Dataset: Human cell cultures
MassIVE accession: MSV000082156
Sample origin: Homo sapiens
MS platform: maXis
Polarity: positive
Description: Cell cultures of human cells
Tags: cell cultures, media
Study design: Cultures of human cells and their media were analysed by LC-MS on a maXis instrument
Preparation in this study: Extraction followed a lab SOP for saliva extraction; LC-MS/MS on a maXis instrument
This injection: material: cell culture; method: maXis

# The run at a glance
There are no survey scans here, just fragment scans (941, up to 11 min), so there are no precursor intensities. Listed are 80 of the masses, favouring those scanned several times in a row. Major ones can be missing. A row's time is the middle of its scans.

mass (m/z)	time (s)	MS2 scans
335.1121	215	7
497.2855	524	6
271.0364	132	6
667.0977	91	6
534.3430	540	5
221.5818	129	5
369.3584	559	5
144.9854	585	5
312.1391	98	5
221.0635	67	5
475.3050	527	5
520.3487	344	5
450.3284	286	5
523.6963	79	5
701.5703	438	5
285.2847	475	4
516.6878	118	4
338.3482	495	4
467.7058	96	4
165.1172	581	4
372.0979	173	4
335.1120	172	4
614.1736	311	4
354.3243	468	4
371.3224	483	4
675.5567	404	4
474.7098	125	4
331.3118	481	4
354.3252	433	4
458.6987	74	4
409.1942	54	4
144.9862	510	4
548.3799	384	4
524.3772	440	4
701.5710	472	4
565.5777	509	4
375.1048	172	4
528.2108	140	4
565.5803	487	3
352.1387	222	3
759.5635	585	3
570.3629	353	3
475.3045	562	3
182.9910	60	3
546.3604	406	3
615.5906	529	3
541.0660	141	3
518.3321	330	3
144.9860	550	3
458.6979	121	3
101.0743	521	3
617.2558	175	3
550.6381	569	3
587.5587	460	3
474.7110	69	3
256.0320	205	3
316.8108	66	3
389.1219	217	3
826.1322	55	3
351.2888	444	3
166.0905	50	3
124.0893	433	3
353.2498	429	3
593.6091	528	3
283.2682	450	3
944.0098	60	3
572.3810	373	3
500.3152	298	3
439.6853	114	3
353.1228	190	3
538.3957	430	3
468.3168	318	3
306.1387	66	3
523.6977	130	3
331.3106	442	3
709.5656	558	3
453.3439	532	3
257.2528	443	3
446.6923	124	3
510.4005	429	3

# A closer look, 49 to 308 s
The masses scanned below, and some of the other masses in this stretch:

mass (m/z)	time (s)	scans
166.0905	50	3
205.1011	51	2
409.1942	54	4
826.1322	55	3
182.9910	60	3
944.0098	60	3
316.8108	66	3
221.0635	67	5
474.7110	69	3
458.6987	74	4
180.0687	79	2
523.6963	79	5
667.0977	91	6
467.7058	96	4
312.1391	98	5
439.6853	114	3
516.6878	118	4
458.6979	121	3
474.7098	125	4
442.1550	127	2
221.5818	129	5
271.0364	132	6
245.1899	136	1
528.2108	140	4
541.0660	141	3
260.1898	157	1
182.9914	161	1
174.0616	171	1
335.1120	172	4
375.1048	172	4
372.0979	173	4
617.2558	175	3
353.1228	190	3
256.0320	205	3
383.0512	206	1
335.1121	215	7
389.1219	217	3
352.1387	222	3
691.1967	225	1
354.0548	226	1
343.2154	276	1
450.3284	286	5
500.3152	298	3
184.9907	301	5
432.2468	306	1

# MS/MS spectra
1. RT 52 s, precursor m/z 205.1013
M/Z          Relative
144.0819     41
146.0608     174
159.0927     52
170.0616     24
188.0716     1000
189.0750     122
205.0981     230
Likely Tryptophan, NC(Cc1c[nH]c2ccccc12)C(=O)O (C11H12N2O2, [M+H]+). Estimated probability 0.84. Likely class: Indoles and derivatives.
Structure candidates for C11H12N2O2 [M+H]+, most likely first:
- Tryptophan, NC(Cc1c[nH]c2ccccc12)C(=O)O: 0.84
- none of these: 0.16
Peak formulas, by exact mass:
- 144.0819 = C10H10N+ loss of CH3NO2
- 146.0608 = C9H8NO+ loss of C2H5NO
- 159.0927 = C10H11N2+ tryptophan immonium
- 188.0716 = C11H10NO2+ loss of NH3
- 205.0981 = C11H13N2O2+ (precursor)

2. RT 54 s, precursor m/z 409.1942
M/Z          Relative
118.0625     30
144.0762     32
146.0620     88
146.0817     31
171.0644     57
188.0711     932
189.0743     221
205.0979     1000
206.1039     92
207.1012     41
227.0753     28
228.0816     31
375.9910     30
Elutes with scan 1, and together they fit one molecule, C11H12N2O2, as [M+H]+ there and [2M+H]+ here. The ion is then C22H25N4O4+.
Peak formulas, by exact mass:
- 146.0620 = C9H8NO+
- 188.0711 = C11H10NO2+
- 205.0979 = C11H13N2O2+

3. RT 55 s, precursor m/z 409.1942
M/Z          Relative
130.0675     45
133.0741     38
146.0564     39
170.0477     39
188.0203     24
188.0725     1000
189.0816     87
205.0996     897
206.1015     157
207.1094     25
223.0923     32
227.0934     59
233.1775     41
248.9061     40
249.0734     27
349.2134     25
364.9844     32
Appears at about the same time as scan 1, and together they fit one molecule, C11H12N2O2, as [M+H]+ there and [2M+H]+ here. The ion is then C22H25N4O4+.
Peak formulas, by exact mass:
- 130.0675 = C9H8N+
- 188.0725 = C11H10NO2+
- 205.0996 = C11H13N2O2+
- 227.0934 = C12H11N4O+ loss of C10H14O3

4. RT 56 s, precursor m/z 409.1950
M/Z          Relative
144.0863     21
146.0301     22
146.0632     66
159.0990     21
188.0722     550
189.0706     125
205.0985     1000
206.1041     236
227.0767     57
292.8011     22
Appears at about the same time as scan 1, and the two masses fit one molecule, C11H12N2O2, as [M+H]+ there and [2M+H]+ here. The ion is then C22H25N4O4+.
Peak formulas, by exact mass:
- 188.0722 = C11H10NO2+
- 189.0706 = C15H9+
- 205.0985 = C11H13N2O2+
- 227.0767 = C8H11N4O4+ loss of C14H14

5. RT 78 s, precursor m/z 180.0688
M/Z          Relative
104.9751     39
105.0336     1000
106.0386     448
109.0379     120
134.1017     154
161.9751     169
Ion formula probably C9H10NO3+. This scan alone may not settle the call. Estimated probability 0.74.
Peak formulas, by exact mass:
- 105.0336 = C7H5O+ loss of C2H5NO2

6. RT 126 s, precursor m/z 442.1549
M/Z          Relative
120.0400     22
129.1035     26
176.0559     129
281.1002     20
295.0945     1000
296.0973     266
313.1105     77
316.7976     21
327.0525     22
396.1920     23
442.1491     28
[M+H]+ of C19H19N7O6: folic acid, Nc1nc(=O)c2nc(CNc3ccc(C(=O)NC(CCC(=O)O)C(=O)O)cc3)cnc2[nH]1. Estimated probability 0.96. Likely class: Carboxylic acids and derivatives.
Structure candidates for C19H19N7O6 [M+H]+, most likely first:
- folic acid, Nc1nc(=O)c2nc(CNc3ccc(C(=O)NC(CCC(=O)O)C(=O)O)cc3)cnc2[nH]1: 0.96
- none of these: 0.04

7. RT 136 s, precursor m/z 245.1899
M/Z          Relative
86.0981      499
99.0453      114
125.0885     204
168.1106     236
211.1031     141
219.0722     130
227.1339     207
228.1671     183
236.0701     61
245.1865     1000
Ion formula probably C12H25N2O3+. This spectrum alone may not be enough to confirm it.

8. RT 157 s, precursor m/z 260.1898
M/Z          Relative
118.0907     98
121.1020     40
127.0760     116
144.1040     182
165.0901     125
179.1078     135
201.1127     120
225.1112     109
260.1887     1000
By mass alone: 144.1040 C7H14NO2+. Tentative formulas, best first: C13H26NO4+, score 0.26.

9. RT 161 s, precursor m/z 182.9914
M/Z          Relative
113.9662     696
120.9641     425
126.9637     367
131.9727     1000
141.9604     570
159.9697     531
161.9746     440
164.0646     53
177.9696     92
Likely inorganic or metal-containing ion. This scan alone may not settle the call. Estimated probability 0.66.

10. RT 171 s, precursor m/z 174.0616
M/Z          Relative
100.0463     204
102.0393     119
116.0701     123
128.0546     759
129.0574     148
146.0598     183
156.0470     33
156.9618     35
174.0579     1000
Losses from the precursor: CH2O2 to 128.0546. By mass alone: 116.0701 C5H10NO2+.

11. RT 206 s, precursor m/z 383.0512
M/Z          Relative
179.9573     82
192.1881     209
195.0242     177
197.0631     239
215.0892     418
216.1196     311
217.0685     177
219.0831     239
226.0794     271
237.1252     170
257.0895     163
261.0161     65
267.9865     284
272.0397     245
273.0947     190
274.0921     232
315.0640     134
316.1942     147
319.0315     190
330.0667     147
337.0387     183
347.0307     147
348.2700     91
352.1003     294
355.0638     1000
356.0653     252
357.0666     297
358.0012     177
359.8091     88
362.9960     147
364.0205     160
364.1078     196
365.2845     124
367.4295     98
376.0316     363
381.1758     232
Losses from the precursor: 2 H2O to 347.0307, CH2O2 + H2O to 319.0315.

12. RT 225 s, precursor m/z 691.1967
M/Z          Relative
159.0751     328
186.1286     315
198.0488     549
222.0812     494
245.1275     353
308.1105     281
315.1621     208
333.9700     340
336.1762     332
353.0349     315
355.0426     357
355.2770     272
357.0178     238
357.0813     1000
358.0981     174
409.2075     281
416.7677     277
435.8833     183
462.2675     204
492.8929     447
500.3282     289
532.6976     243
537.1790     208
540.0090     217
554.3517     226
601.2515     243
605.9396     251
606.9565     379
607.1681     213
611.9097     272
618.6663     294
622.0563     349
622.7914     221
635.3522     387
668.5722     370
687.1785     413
Ion formula probably C32H36N4NaO8S2+. This scan alone may not settle the call. Estimated probability 0.82.
Peak formulas, by exact mass:
- 159.0751 = C4H12N2NaO3+
- 186.1286 = C13H16N+
- 198.0488 = C5H9N3NaO4+
- 222.0812 = C8H16NO4S+
- 462.2675 = C29H36NO4+

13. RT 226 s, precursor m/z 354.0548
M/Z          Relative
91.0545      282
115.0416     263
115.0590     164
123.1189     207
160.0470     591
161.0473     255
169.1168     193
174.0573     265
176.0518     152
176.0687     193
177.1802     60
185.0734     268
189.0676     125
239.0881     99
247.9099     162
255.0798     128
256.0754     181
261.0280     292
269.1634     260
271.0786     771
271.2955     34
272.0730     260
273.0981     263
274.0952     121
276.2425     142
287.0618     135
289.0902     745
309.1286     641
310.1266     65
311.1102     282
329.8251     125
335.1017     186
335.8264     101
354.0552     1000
Losses from the precursor: SO3 to 274.0952, H3PO4 to 256.0754. By mass alone: 123.1189 C9H15+.

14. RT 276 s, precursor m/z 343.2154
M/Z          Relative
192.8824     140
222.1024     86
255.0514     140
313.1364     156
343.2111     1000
The ion is C16H32NaO6+. Another ion of the same compound would help confirm this.

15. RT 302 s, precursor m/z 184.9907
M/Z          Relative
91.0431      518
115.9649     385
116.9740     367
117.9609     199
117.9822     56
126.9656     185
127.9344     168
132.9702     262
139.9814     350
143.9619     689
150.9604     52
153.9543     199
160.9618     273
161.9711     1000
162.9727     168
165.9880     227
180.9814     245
Likely inorganic or metal-containing ion. This scan alone may not settle the call. Estimated probability 0.77.

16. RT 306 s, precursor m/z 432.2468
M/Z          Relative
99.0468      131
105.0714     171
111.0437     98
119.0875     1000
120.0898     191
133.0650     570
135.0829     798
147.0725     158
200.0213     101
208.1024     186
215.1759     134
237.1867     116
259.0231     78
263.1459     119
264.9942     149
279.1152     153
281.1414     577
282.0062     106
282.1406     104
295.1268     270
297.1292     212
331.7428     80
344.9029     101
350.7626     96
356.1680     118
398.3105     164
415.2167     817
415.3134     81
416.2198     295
Losses from the precursor: NH3 to 415.2167.

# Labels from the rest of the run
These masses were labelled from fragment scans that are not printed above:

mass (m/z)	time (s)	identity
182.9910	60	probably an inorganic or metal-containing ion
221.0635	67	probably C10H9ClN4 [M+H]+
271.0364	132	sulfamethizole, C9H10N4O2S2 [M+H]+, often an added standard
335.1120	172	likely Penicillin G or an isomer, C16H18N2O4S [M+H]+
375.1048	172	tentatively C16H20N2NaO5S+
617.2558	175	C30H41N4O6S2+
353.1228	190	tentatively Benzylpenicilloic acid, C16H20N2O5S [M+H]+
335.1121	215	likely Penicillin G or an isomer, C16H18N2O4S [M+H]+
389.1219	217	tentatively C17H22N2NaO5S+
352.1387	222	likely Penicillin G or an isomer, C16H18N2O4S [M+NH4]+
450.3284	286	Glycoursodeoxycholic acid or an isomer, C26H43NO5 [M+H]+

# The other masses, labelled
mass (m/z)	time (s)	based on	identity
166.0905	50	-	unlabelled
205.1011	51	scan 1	likely Tryptophan, C11H12N2O2 [M+H]+
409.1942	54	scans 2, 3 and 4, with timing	probably [2M+H]+ of the molecule that gives 205.1011 (likely Tryptophan)
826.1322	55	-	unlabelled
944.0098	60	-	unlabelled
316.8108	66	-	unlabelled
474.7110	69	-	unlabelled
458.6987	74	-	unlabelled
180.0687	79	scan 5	tentatively C9H10NO3+
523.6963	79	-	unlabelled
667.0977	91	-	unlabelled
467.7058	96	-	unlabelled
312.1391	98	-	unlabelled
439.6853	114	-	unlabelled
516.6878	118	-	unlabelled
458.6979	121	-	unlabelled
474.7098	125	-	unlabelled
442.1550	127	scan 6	folic acid, C19H19N7O6 [M+H]+
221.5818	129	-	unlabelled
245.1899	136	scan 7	tentatively C12H25N2O3+
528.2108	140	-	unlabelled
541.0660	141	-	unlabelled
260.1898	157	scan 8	unlabelled
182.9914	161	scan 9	probably an inorganic or metal-containing ion
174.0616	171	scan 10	unlabelled
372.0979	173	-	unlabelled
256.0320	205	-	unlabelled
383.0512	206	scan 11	unlabelled
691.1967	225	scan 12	tentatively C32H36N4NaO8S2+
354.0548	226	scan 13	unlabelled
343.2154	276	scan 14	probably C16H32NaO6+
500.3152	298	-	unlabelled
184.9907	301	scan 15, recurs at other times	probably an inorganic or metal-containing ion (perhaps background, or a peak's tail)
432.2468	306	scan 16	unlabelled

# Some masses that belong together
- At 51 s, 2 masses probably come from one molecule, likely Tryptophan (C11H12N2O2): 205.1011 [M+H]+ and 409.1942 [2M+H]+.